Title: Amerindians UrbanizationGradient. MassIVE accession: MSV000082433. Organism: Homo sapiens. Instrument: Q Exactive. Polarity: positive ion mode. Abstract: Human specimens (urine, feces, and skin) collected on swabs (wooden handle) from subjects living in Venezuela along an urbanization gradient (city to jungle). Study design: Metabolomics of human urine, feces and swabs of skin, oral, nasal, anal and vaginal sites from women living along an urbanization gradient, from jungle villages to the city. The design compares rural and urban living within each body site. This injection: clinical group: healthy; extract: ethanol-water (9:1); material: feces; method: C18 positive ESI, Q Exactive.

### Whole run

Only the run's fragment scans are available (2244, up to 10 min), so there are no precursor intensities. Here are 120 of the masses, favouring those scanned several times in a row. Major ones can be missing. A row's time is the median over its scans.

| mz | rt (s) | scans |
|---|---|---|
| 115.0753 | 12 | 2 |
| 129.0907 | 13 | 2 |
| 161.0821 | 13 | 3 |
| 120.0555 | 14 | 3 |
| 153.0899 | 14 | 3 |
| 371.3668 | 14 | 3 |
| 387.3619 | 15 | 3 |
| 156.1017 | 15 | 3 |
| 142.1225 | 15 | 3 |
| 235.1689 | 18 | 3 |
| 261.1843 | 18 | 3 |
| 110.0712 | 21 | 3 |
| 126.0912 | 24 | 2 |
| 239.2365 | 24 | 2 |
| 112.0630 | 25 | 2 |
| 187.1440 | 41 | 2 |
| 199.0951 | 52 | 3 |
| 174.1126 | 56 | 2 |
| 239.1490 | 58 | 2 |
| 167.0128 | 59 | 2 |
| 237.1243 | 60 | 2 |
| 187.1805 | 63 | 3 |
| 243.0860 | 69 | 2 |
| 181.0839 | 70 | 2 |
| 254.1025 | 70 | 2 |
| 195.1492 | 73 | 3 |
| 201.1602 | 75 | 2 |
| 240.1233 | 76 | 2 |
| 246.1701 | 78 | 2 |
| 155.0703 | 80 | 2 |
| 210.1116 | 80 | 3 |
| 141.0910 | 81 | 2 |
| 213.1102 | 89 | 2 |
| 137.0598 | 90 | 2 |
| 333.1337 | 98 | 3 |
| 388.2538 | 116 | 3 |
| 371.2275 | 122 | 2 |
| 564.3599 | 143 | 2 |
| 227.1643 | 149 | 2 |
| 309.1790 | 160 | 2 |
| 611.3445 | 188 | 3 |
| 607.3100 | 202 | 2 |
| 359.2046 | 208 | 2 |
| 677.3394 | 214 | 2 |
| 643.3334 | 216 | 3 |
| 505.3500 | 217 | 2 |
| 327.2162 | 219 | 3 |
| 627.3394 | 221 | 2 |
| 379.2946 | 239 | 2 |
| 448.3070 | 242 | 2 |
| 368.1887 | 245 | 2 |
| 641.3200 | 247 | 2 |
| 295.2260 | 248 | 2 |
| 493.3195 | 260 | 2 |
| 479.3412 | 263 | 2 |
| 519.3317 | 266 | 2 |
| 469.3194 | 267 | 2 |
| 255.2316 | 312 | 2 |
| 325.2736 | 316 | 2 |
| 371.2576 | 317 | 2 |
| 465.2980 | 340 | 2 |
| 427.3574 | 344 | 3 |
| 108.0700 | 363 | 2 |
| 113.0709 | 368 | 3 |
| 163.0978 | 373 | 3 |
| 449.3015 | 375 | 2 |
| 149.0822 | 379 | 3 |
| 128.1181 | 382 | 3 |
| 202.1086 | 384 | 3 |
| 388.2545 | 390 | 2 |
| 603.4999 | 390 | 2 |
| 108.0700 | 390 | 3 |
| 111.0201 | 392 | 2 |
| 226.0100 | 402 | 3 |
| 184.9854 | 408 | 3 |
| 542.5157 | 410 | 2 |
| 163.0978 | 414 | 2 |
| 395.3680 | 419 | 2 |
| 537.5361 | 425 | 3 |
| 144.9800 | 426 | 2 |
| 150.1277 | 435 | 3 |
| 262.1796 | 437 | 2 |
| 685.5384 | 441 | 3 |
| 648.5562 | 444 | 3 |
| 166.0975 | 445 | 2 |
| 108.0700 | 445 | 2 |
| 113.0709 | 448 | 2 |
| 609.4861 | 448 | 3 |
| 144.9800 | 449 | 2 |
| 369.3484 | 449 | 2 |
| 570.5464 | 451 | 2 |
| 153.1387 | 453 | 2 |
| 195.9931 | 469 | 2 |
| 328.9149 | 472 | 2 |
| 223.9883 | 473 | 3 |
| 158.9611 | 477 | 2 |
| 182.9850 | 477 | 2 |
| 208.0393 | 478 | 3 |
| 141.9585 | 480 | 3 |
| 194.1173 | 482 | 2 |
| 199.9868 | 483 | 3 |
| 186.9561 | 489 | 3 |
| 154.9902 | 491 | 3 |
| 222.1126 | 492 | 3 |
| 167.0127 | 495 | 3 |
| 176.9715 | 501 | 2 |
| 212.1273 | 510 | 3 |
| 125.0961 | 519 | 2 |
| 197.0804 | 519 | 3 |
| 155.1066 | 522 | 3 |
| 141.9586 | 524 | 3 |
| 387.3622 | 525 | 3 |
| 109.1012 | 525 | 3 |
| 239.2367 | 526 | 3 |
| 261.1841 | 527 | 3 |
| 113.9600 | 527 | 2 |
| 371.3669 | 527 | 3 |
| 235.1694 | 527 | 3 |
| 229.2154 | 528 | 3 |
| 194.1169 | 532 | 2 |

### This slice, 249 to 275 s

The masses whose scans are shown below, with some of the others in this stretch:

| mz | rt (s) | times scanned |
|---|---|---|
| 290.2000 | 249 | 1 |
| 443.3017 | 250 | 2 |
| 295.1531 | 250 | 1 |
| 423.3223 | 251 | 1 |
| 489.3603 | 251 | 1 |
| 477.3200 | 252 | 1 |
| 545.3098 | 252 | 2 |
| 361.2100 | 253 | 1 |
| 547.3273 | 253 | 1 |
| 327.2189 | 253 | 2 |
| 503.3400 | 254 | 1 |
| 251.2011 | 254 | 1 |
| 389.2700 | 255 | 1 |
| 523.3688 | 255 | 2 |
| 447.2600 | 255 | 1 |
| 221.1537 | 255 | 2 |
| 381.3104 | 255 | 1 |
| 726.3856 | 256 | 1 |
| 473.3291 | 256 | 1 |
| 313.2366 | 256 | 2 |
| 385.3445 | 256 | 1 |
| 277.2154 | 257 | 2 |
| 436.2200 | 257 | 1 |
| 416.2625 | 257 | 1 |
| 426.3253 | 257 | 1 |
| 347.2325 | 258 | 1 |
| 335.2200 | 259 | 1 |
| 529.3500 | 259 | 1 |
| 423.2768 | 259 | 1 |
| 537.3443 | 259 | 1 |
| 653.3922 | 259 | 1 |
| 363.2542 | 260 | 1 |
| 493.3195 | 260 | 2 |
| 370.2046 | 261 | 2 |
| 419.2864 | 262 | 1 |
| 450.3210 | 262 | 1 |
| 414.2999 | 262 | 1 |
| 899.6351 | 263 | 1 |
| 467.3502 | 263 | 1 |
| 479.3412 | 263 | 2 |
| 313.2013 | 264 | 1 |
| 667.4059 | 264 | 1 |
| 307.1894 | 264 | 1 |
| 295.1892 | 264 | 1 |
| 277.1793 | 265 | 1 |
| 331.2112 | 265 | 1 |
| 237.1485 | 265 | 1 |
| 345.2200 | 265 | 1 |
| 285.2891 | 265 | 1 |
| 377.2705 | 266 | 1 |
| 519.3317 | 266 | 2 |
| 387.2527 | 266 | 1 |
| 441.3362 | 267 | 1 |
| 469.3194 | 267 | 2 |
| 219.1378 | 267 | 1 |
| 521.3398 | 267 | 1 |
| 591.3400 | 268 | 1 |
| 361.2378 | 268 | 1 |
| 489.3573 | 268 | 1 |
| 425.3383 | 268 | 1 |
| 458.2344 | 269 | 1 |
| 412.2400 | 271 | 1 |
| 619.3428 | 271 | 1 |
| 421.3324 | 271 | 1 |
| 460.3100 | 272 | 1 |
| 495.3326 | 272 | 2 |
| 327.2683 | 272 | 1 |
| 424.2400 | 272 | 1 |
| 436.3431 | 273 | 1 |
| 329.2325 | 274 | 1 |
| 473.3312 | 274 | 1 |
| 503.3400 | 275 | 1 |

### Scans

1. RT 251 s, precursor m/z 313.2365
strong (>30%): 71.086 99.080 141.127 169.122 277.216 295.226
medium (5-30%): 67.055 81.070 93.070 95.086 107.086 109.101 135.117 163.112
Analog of FA 18:2;O; mass difference +15.9949, +O. 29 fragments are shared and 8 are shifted. Ion C18H33O4+, neutral C18H32O4. Probably an extra oxygen (hydroxylated or oxidized form); the site is not known. The scaffold is a hypothesis.
Fragment ions:
67.055 = C5H7+
71.086 = C5H11+
81.070 = C6H9+
93.070 = C7H9+
95.086 = C7H11+
99.080 = C6H11O+
107.086 = C8H11+
109.101 = C8H13+
135.117 = C10H15+
163.112 = C11H15O+
169.122 = C10H17O2+
277.216 = C18H29O2+ (2 H2O lost)
295.226 = C18H31O3+ (H2O lost)

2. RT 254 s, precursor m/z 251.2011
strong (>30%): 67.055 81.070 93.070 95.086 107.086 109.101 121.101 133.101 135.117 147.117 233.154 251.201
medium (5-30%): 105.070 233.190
Composition C16H27O2+; not identified further. Confidence 1.00.
Fragment ions:
67.055 = C5H7+
81.070 = C6H9+
93.070 = C7H9+
95.086 = C7H11+
105.070 = C8H9+
107.086 = C8H11+
109.101 = C8H13+
133.101 = C10H13+
135.117 = C10H15+
147.117 = C11H15+
233.190 = C16H25O+ (H2O lost)
251.201 = C16H27O2+ precursor

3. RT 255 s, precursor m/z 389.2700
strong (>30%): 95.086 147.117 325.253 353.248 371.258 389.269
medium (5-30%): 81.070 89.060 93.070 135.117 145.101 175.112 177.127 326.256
Composition C24H37O4+; not identified further. Confidence 1.00.
Fragment ions:
81.070 = C6H9+
93.070 = C7H9+
95.086 = C7H11+
135.117 = C10H15+
145.101 = C11H13+
147.117 = C11H15+
175.112 = C12H15O+
177.127 = C12H17O+
325.253 = C23H33O+ (CH2O2 + H2O lost)
353.248 = C24H33O2+ (2 H2O lost)
371.258 = C24H35O3+ (H2O lost)
389.269 = C24H37O4+ precursor

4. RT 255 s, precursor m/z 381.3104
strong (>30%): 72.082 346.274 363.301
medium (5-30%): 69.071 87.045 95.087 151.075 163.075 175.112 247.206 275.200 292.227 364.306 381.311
Ion C22H41N2O3+, likely [M+H]+ of C22H40N2O3; structure open. Confidence 0.93.
Fragment ions:
151.075 = C9H11O2+
163.075 = C10H11O2+
175.112 = C12H15O+
247.206 = C17H27O+
292.227 = C18H30NO2+ (C4H11NO lost)
346.274 = C22H36NO2+ (H2O + NH3 lost)
363.301 = C22H39N2O2+ (H2O lost)
381.311 = C22H41N2O3+ precursor

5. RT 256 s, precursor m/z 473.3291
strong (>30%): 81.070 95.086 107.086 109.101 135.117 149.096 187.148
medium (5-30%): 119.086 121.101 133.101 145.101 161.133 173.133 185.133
Ion C29H45O5+, likely [M+H]+ of C29H44O5; structure open. Confidence 0.91.
Fragment ions:
81.070 = C6H9+
95.086 = C7H11+
107.086 = C8H11+
109.101 = C8H13+
119.086 = C9H11+
133.101 = C10H13+
135.117 = C10H15+
145.101 = C11H13+
149.096 = C10H13O+
161.133 = C12H17+
173.133 = C13H17+
185.133 = C14H17+
187.148 = C14H19+

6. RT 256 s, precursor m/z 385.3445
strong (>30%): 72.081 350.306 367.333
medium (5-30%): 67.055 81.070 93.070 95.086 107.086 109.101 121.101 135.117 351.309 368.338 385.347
Ion C22H45N2O3+, likely [M+H]+ of C22H44N2O3; structure open. Confidence 0.96.
Fragment ions:
67.055 = C5H7+
72.081 = C4H10N+
81.070 = C6H9+
93.070 = C7H9+
95.086 = C7H11+
107.086 = C8H11+
109.101 = C8H13+
135.117 = C10H15+
350.306 = C22H40NO2+ (H2O + NH3 lost)
367.333 = C22H43N2O2+ (H2O lost)
385.347 = C22H45N2O3+ precursor

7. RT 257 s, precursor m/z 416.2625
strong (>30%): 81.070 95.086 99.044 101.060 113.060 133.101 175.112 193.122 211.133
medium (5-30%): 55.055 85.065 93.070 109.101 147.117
Ion C21H38NO7+, likely [M+NH4]+ of C21H34O7; structure open. Confidence 0.96.
Fragment ions:
55.055 = C4H7+
81.070 = C6H9+
85.065 = C5H9O+
93.070 = C7H9+
95.086 = C7H11+
99.044 = C5H7O2+
101.060 = C5H9O2+
109.101 = C8H13+
113.060 = C6H9O2+
133.101 = C10H13+
147.117 = C11H15+
175.112 = C12H15O+
193.122 = C12H17O2+
211.133 = C12H19O3+

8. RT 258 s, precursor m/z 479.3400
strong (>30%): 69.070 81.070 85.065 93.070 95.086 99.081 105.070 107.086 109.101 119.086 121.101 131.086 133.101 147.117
Composition C28H47O6+; not identified further. Confidence 1.00.
Structure candidates for C28H46O6 [M+H]+, most likely first:
CCC(O)C(C)C1OC1CC(C)(O)C=CC=C(C)C1OC(=O)CC(O)CCC(C)CC=CC1C (0.05)
CCC(OC)C(C)C1OC1C(O)C(C)C=CC=C(C)C1OC(=O)CC(O)CCCCC=CC1C (0.04)
C=CCOC(=O)CC1CCC(C)C(C(C)=CC=CC(C)CC2(C)OC2C(C)C(OC)C(C)O)O1 (0.03)
CCC(O)C(C)C1OC1CC(C)C=CC=C(C)C1OC(=O)CC(O)CCC(C)C(O)C=CC1C (in silico) (0.03)
something else (0.85)
Fragment ions:
69.070 = C5H9+
81.070 = C6H9+
85.065 = C5H9O+
93.070 = C7H9+
95.086 = C7H11+
99.081 = C6H11O+
105.070 = C8H9+
107.086 = C8H11+
109.101 = C8H13+
119.086 = C9H11+
131.086 = C10H11+
133.101 = C10H13+
147.117 = C11H15+

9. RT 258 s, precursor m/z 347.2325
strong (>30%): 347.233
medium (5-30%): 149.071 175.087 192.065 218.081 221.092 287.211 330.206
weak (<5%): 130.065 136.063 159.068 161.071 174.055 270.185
Ion C20H31N2O3+, likely [M+H]+ of C20H30N2O3; structure open. Confidence 0.90.
Fragment ions:
130.065 = C9H8N+
136.063 = C7H8N2O+•
149.071 = C8H9N2O+
159.068 = C10H9NO+•
161.071 = C9H9N2O+
174.055 = C10H8NO2+
175.087 = C10H11N2O+
192.065 = C10H10NO3+
218.081 = C12H12NO3+
221.092 = C11H13N2O3+
270.185 = C18H24NO+ (C2H7NO2 lost)
287.211 = C18H27N2O+ (C2H4O2 lost)
330.206 = C20H28NO3+ (NH3 lost)
347.233 = C20H31N2O3+ precursor

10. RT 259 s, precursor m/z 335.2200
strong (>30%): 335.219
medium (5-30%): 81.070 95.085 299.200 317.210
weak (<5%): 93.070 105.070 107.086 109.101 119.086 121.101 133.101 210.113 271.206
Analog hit: FA 18:2;O3 | [M+H-2H2O]+ | delta +42.0106 | +C2H2O. (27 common, 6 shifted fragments) That gives C20H31O4+. Treat the relationship as a lead only.
Fragment ions:
81.070 = C6H9+
93.070 = C7H9+
95.085 = C7H11+
105.070 = C8H9+
107.086 = C8H11+
109.101 = C8H13+
119.086 = C9H11+
133.101 = C10H13+
271.206 = C19H27O+ (CH2O2 + H2O lost)
299.200 = C20H27O2+ (2 H2O lost)
317.210 = C20H29O3+ (H2O lost)
335.219 = C20H31O4+ precursor

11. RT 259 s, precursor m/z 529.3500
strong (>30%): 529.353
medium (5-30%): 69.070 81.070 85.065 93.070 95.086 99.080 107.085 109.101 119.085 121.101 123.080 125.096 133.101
Formula C32H48O6 ([M+H]+), rings plus double bonds: 9. No structure assigned.
Fragment ions:
69.070 = C5H9+
81.070 = C6H9+
85.065 = C5H9O+
93.070 = C7H9+
95.086 = C7H11+
99.080 = C6H11O+
107.085 = C8H11+
109.101 = C8H13+
119.085 = C9H11+
123.080 = C8H11O+
125.096 = C8H13O+
133.101 = C10H13+
529.353 = C32H49O6+ precursor

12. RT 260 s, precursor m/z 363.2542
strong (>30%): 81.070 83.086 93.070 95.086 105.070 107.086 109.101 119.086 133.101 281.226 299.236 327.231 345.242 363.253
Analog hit: FA 18:2;O3 | [M+H-2H2O]+ | delta +70.0419 | +C4H6O. 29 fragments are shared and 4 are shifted. That gives C22H35O4+. The link is tentative.
Fragment ions:
81.070 = C6H9+
83.086 = C6H11+
93.070 = C7H9+
95.086 = C7H11+
105.070 = C8H9+
107.086 = C8H11+
109.101 = C8H13+
119.086 = C9H11+
133.101 = C10H13+
299.236 = C21H31O+ (CH2O2 + H2O lost)
327.231 = C22H31O2+ (2 H2O lost)
345.242 = C22H33O3+ (H2O lost)
363.253 = C22H35O4+ precursor

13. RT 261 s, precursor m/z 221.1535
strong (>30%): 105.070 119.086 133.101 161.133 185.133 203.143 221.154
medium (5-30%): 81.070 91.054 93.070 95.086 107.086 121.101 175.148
Composition C14H21O2+; not identified further. Confidence 1.00.
Fragment ions:
81.070 = C6H9+
91.054 = C7H7+
93.070 = C7H9+
95.086 = C7H11+
105.070 = C8H9+
107.086 = C8H11+
119.086 = C9H11+
133.101 = C10H13+ (C4H8O2 lost)
161.133 = C12H17+ (C2H4O2 lost)
175.148 = C13H19+ (CH2O2 lost)
185.133 = C14H17+ (2 H2O lost)
203.143 = C14H19O+ (H2O lost)
221.154 = C14H21O2+ precursor

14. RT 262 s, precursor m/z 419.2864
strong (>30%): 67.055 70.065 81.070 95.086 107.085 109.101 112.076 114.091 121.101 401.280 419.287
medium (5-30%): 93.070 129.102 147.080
Composition C24H39N2O4+; not identified further. Confidence 0.97.
Fragment ions:
67.055 = C5H7+
70.065 = C4H8N+
81.070 = C6H9+
93.070 = C7H9+
95.086 = C7H11+
107.085 = C8H11+
109.101 = C8H13+
112.076 = C6H10NO+
114.091 = C6H12NO+
129.102 = C6H13N2O+
147.080 = C10H11O+
401.280 = C24H37N2O3+ (H2O lost)
419.287 = C24H39N2O4+ precursor

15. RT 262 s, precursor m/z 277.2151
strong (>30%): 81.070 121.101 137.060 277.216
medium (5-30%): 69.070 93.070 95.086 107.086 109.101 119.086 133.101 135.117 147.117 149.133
Composition C18H29O2+; not identified further. Confidence 1.00. Class: Fatty Acyls.
Fragment ions:
69.070 = C5H9+
81.070 = C6H9+
93.070 = C7H9+
95.086 = C7H11+
107.086 = C8H11+
109.101 = C8H13+
119.086 = C9H11+
133.101 = C10H13+
135.117 = C10H15+
137.060 = C8H9O2+
147.117 = C11H15+
149.133 = C11H17+
277.216 = C18H29O2+ precursor

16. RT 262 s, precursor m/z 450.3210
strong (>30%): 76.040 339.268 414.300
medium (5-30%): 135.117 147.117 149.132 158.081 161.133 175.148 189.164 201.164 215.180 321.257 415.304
Level 2: Glycoursodeoxycholic acid | C26H43NO5 | [M+H]+ | CC(CCC(=O)NCC(=O)O)C1CCC2C3C(O)CC4CC(O)CCC4(C)C3CCC12C.
Fragment ions:
76.040 = C2H6NO2+
135.117 = C10H15+
147.117 = C11H15+
149.132 = C11H17+
158.081 = C7H12NO3+
161.133 = C12H17+
175.148 = C13H19+
189.164 = C14H21+
201.164 = C15H21+
215.180 = C16H23+
321.257 = C24H33+
339.268 = C24H35O+
414.300 = C26H40NO3+ (2 H2O lost)

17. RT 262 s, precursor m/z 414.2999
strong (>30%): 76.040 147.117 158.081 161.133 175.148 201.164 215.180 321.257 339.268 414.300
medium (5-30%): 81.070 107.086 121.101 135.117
Comes out with scan 16, and the two masses fit one molecule, C26H43NO5, as [M+H]+ there and [M+H-2H2O]+ here. The ion is then C26H40NO3+.
Fragment ions:
76.040 = C2H6NO2+
81.070 = C6H9+
107.086 = C8H11+
135.117 = C10H15+
147.117 = C11H15+
158.081 = C7H12NO3+
161.133 = C12H17+
175.148 = C13H19+
201.164 = C15H21+
215.180 = C16H23+
321.257 = C24H33+ (C2H7NO3 lost)
339.268 = C24H35O+ (C2H5NO2 lost)
414.300 = C26H40NO3+ precursor

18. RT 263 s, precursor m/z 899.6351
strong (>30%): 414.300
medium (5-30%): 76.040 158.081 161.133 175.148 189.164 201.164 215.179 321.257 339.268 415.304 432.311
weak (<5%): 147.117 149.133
Comes out with scan 16, and the two masses fit one molecule, C26H43NO5, as [M+H]+ there and [2M+H]+ here. That would make the ion C52H87N2O10+.
Fragment ions:
76.040 = C2H6NO2+
147.117 = C11H15+
149.133 = C11H17+
158.081 = C7H12NO3+
161.133 = C12H17+
175.148 = C13H19+
189.164 = C14H21+
201.164 = C15H21+
215.179 = C16H23+
321.257 = C24H33+
339.268 = C24H35O+
414.300 = C26H40NO3+
432.311 = C26H42NO4+

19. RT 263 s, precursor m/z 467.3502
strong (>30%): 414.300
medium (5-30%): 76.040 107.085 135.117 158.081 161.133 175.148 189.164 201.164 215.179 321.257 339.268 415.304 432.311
Elutes with scan 16, and the two masses fit one molecule, C26H43NO5, as [M+H]+ there and [M+NH4]+ here. C26H43NO5, [M+NH4]+: Glycoursodeoxycholic acid or an isomer (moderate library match). O=C(CCC(C)C1CCC2C3C(O)CC4CC(O)CCC4(C)C3CCC12C)NCC(=O)O.
Fragment ions:
76.040 = C2H6NO2+
158.081 = C7H12NO3+
161.133 = C12H17+
175.148 = C13H19+
189.164 = C14H21+
201.164 = C15H21+
215.179 = C16H23+
321.257 = C24H33+
339.268 = C24H35O+
414.300 = C26H40NO3+ (2 H2O + NH3 lost)
432.311 = C26H42NO4+ (H2O + NH3 lost)

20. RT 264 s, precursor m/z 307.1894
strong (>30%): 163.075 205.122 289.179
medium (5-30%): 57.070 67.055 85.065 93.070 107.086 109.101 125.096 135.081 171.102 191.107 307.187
Composition C18H27O4+; not identified further. Confidence 1.00.
Fragment ions:
57.070 = C4H9+
67.055 = C5H7+
85.065 = C5H9O+
93.070 = C7H9+
107.086 = C8H11+
109.101 = C8H13+
125.096 = C8H13O+
135.081 = C9H11O+
163.075 = C10H11O2+
171.102 = C9H15O3+
191.107 = C12H15O2+
205.122 = C13H17O2+
289.179 = C18H25O3+ (H2O lost)
307.187 = C18H27O4+ precursor

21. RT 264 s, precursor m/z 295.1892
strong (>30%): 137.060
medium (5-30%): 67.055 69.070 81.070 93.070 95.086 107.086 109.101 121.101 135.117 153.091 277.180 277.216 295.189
Composition C17H27O4+; not identified further. Confidence 0.99.
Fragment ions:
67.055 = C5H7+
69.070 = C5H9+
81.070 = C6H9+
93.070 = C7H9+
95.086 = C7H11+
107.086 = C8H11+
109.101 = C8H13+
135.117 = C10H15+
137.060 = C8H9O2+
153.091 = C9H13O2+
277.180 = C17H25O3+ (H2O lost)
295.189 = C17H27O4+ precursor

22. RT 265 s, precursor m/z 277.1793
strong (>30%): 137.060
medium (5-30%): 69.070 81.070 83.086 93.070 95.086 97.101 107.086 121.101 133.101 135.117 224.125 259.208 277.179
Composition C17H25O3+; not identified further. Confidence 1.00.
Fragment ions:
69.070 = C5H9+
81.070 = C6H9+
83.086 = C6H11+
93.070 = C7H9+
95.086 = C7H11+
97.101 = C7H13+
107.086 = C8H11+
133.101 = C10H13+
135.117 = C10H15+
137.060 = C8H9O2+
277.179 = C17H25O3+ precursor

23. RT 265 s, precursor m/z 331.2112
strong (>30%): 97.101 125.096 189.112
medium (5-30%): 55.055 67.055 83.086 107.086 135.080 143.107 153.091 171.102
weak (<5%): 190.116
Ion C17H31O6+, likely [M+H]+ of C17H30O6; structure open. Confidence 0.98.
Structure candidates for C17H30O6 [M+H]+, most likely first:
O=C(O)CCCCCCCOC(=O)CCCCCCCC(=O)O (in silico) (0.10)
something else (0.90)
Fragment ions:
55.055 = C4H7+
67.055 = C5H7+
83.086 = C6H11+
97.101 = C7H13+
107.086 = C8H11+
125.096 = C8H13O+
135.080 = C9H11O+
143.107 = C8H15O2+
153.091 = C9H13O2+
171.102 = C9H15O3+
189.112 = C9H17O4+

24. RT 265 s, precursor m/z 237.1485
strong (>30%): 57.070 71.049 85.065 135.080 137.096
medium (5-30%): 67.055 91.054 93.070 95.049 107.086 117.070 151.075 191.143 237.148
Composition C14H21O3+; not identified further. Confidence 0.99.
Fragment ions:
57.070 = C4H9+
67.055 = C5H7+
71.049 = C4H7O+
85.065 = C5H9O+
91.054 = C7H7+
93.070 = C7H9+
95.049 = C6H7O+
107.086 = C8H11+
117.070 = C9H9+
135.080 = C9H11O+
137.096 = C9H13O+
151.075 = C9H11O2+ (C5H10O lost)
191.143 = C13H19O+ (CH2O2 lost)
237.148 = C14H21O3+ precursor

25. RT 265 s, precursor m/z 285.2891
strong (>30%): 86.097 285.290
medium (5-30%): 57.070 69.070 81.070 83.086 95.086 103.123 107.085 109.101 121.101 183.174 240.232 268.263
Ion C17H37N2O+, likely [M+H]+ of C17H36N2O; structure open. Confidence 0.83.
Fragment ions:
57.070 = C4H9+
69.070 = C5H9+
81.070 = C6H9+
83.086 = C6H11+
86.097 = C5H12N+
95.086 = C7H11+
103.123 = C5H15N2+
107.085 = C8H11+
109.101 = C8H13+
183.174 = C12H23O+
240.232 = C15H30NO+ (C2H7N lost)
268.263 = C17H34NO+ (NH3 lost)
285.290 = C17H37N2O+ precursor

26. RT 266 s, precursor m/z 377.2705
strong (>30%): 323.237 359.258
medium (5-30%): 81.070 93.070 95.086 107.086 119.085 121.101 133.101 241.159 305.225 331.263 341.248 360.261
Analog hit: aphidicolin | CC1(CO)C(O)CCC2(C)C1CCC1CC3CC12CCC3(O)CO | [M+H-H2O]+ | delta +56.0262 | +C3H4O. (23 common, 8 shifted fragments) That gives C23H37O4+. Treat the relationship as a lead only.
Fragment ions:
81.070 = C6H9+
93.070 = C7H9+
95.086 = C7H11+
107.086 = C8H11+
119.085 = C9H11+
133.101 = C10H13+
323.237 = C23H31O+ (3 H2O lost)
341.248 = C23H33O2+ (2 H2O lost)
359.258 = C23H35O3+ (H2O lost)

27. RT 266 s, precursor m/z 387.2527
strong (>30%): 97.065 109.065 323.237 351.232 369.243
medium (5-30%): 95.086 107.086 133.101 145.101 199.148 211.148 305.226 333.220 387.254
Ion C24H35O4+, likely [M+H]+ of C24H34O4; structure open. Confidence 0.94.
Structure candidates for C24H34O4 [M+H]+, most likely first:
3,12-Dioxochol-4-en-24-oic Acid, CC(CCC(=O)O)C1CCC2C3CCC4=CC(=O)CCC4(C)C3CC(=O)C12C (0.40)
CC12CCC(=O)C=C1CCC1C2CCC2(C)C1C1CCC1C2(O)CCC(=O)O (0.03)
something else (0.57)
Fragment ions:
95.086 = C7H11+
97.065 = C6H9O+
107.086 = C8H11+
109.065 = C7H9O+
133.101 = C10H13+
145.101 = C11H13+
199.148 = C15H19+
211.148 = C16H19+
305.226 = C23H29+
323.237 = C23H31O+ (CH2O2 + H2O lost)
333.220 = C24H29O+ (3 H2O lost)
351.232 = C24H31O2+ (2 H2O lost)
369.243 = C24H33O3+ (H2O lost)
387.254 = C24H35O4+ precursor

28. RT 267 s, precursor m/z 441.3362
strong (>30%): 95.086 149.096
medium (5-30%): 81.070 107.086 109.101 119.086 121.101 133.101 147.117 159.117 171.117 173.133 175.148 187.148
Level 3: related to the [M+H-H2O]+ ion of Trametenolic acid, CC(C)=CCCC(C(=O)O)C1CCC2(C)C3=C(CCC12C)C1(C)CCC(O)C(C)(C)C1CC3, with +O -CH2 (+1.9793 Da). 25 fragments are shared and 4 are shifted. That gives C29H45O3+. The formula is firmer than the structure.
Fragment ions:
81.070 = C6H9+
95.086 = C7H11+
107.086 = C8H11+
109.101 = C8H13+
119.086 = C9H11+
133.101 = C10H13+
147.117 = C11H15+
149.096 = C10H13O+
159.117 = C12H15+
173.133 = C13H17+
175.148 = C13H19+
187.148 = C14H19+

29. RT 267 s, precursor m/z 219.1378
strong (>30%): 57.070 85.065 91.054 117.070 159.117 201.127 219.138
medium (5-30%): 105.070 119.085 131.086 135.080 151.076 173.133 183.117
Composition C14H19O2+; not identified further. Confidence 0.99.
Fragment ions:
57.070 = C4H9+
85.065 = C5H9O+
91.054 = C7H7+
105.070 = C8H9+
117.070 = C9H9+
119.085 = C9H11+
131.086 = C10H11+ (C4H8O2 lost)
135.080 = C9H11O+ (C5H8O lost)
151.076 = C9H11O2+ (C5H8 lost)
159.117 = C12H15+ (C2H4O2 lost)
173.133 = C13H17+ (CH2O2 lost)
183.117 = C14H15+ (2 H2O lost)
201.127 = C14H17O+ (H2O lost)
219.138 = C14H19O2+ precursor

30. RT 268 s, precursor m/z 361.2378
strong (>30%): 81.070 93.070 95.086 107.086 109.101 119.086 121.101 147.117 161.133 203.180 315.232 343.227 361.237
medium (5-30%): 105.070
Composition C22H33O4+; not identified further. Confidence 0.99.
Fragment ions:
81.070 = C6H9+
93.070 = C7H9+
95.086 = C7H11+
105.070 = C8H9+
107.086 = C8H11+
109.101 = C8H13+
119.086 = C9H11+
147.117 = C11H15+
161.133 = C12H17+
203.180 = C15H23+
315.232 = C21H31O2+ (CH2O2 lost)
343.227 = C22H31O3+ (H2O lost)
361.237 = C22H33O4+ precursor

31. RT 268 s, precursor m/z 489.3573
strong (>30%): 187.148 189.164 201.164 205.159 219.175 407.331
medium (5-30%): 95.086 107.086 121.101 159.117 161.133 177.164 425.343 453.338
[M+H]+ of C30H48O5: euscaphic acid, CC1CCC2(C(=O)O)CCC3(C)C(=CCC4C5(C)CC(O)C(O)C(C)(C)C5CCC43C)C2C1(C)O, or an isomer much like it. Confidence 0.91. Class: Prenol lipids.
Structure candidates for C30H48O5 [M+H]+, most likely first:
euscaphic acid, CC1CCC2(C(=O)O)CCC3(C)C(=CCC4C5(C)CC(O)C(O)C(C)(C)C5CCC43C)C2C1(C)O (0.48)
arjunic acid, CC1(C)CCC2(C(=O)O)CCC3(C)C(=CCC4C5(C)CC(O)C(O)C(C)(C)C5CCC43C)C2C1O (0.07)
CC(C(=O)O)C1(O)CCC2C3=CCC4C5(C)CC(O)C(O)C(C)(C)C5CCC4(C)C3(C)CCC21C (0.04)
CC1(C)CCC2(C(=O)O)CCC3(C)C(=CCC4C5(C)CC(O)C(O)C(C)(C)C5CCC43C)C2(O)C1 (0.04)
something else (0.37)
Fragment ions:
95.086 = C7H11+
107.086 = C8H11+
159.117 = C12H15+
161.133 = C12H17+
177.164 = C13H21+
187.148 = C14H19+
189.164 = C14H21+
201.164 = C15H21+
205.159 = C14H21O+
219.175 = C15H23O+
407.331 = C29H43O+
425.343 = C29H45O2+ (CH2O2 + H2O lost)
453.338 = C30H45O3+ (2 H2O lost)

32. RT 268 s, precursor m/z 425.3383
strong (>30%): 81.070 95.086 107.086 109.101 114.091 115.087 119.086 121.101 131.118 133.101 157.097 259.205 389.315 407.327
Ion formula probably C24H45N2O4+. Confidence 0.77.
Fragment ions:
81.070 = C6H9+
95.086 = C7H11+
107.086 = C8H11+
109.101 = C8H13+
114.091 = C6H12NO+
115.087 = C5H11N2O+
119.086 = C9H11+
131.118 = C6H15N2O+
133.101 = C10H13+
157.097 = C7H13N2O2+
389.315 = C24H41N2O2+ (2 H2O lost)
407.327 = C24H43N2O3+ (H2O lost)

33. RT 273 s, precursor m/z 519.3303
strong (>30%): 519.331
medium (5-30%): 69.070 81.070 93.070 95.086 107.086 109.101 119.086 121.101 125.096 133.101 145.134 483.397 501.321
Mass differences fit H2O to 501.321. By mass alone: 133.101 C10H13+, 119.086 C9H11+, 109.101 C8H13+, 107.086 C8H11+, 95.086 C7H11+, 93.070 C7H9+, 81.070 C6H9+, 69.070 C5H9+. Formula candidates: C25H47N2O9+ 0.08.

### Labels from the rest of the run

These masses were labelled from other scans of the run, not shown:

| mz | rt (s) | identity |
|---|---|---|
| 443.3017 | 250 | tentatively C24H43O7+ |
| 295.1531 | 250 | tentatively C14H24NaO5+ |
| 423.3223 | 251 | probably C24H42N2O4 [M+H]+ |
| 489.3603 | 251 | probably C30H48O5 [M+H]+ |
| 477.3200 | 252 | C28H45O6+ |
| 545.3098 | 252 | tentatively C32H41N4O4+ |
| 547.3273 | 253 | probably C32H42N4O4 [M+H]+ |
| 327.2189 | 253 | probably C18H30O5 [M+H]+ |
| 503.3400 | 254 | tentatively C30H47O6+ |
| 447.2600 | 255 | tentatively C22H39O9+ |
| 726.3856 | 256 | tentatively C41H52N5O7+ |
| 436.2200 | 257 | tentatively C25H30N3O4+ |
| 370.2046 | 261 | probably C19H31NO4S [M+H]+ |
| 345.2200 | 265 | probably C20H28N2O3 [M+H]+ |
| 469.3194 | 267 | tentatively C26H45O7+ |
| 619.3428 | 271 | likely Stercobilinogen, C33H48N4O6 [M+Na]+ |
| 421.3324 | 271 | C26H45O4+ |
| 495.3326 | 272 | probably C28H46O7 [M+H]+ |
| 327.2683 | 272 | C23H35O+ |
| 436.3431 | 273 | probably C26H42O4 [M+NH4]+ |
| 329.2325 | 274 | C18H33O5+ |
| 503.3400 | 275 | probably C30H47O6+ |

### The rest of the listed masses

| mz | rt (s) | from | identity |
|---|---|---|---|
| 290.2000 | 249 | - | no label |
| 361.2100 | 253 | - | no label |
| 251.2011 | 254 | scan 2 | C16H27O2+ |
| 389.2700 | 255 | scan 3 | C24H37O4+ |
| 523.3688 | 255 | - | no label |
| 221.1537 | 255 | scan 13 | C14H21O2+ |
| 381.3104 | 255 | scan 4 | probably C22H40N2O3 [M+H]+ |
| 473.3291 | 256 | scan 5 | probably C29H44O5 [M+H]+ |
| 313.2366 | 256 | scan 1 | C18H33O4+ |
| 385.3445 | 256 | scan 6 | probably C22H44N2O3 [M+H]+ |
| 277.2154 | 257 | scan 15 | C18H29O2+ |
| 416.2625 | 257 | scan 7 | probably C21H34O7 [M+NH4]+ |
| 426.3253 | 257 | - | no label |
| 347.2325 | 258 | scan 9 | probably C20H30N2O3 [M+H]+ |
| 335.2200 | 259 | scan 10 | C20H31O4+ |
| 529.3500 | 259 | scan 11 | probably C32H48O6 [M+H]+ |
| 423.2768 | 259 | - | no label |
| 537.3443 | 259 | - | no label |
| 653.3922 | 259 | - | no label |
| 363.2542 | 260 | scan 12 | C22H35O4+ |
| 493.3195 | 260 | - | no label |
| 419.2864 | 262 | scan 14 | C24H39N2O4+ |
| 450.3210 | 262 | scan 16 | putatively Glycoursodeoxycholic acid, C26H43NO5 [M+H]+ |
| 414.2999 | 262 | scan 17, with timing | probably [M+H-2H2O]+ of the molecule that gives 450.3210 (putatively Glycoursodeoxycholic acid) |
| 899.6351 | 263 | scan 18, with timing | probably [2M+H]+ of the molecule that gives 450.3210 (putatively Glycoursodeoxycholic acid) |
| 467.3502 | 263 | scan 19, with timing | probably [M+NH4]+ of the molecule that gives 450.3210 (putatively Glycoursodeoxycholic acid) |
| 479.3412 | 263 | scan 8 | C28H47O6+ |
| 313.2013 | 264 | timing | probably [M+H-H2O]+ of the molecule that gives 331.2112 (C17H30O6) |
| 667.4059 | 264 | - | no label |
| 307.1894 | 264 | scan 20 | C18H27O4+ |
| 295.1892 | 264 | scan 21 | C17H27O4+ |
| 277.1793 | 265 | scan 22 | C17H25O3+ |
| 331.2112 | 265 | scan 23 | probably C17H30O6 [M+H]+ |
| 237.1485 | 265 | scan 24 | C14H21O3+ |
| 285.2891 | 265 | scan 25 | probably C17H36N2O [M+H]+ |
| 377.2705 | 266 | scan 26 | C23H37O4+ |
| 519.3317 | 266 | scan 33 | no label |
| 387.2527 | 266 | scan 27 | probably C24H34O4 [M+H]+ |
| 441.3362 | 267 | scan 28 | C29H45O3+ |
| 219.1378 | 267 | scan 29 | C14H19O2+ |
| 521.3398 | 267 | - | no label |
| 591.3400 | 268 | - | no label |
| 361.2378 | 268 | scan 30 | C22H33O4+ |
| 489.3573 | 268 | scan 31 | euscaphic acid or an isomer, C30H48O5 [M+H]+ |
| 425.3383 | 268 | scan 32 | tentatively C24H45N2O4+ |
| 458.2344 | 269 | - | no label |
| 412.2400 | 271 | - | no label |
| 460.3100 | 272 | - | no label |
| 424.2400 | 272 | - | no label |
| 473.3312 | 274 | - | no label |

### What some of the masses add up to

- At 262 s, 4 masses probably come from one molecule, putatively Glycoursodeoxycholic acid (C26H43NO5): 450.3210 [M+H]+, 467.3502 [M+NH4]+, 414.2999 [M+H-2H2O]+ and 899.6351 [2M+H]+.
- At 265 s, 2 masses probably come from one molecule, C17H30O6: 331.2112 [M+H]+ and 313.2013 [M+H-H2O]+.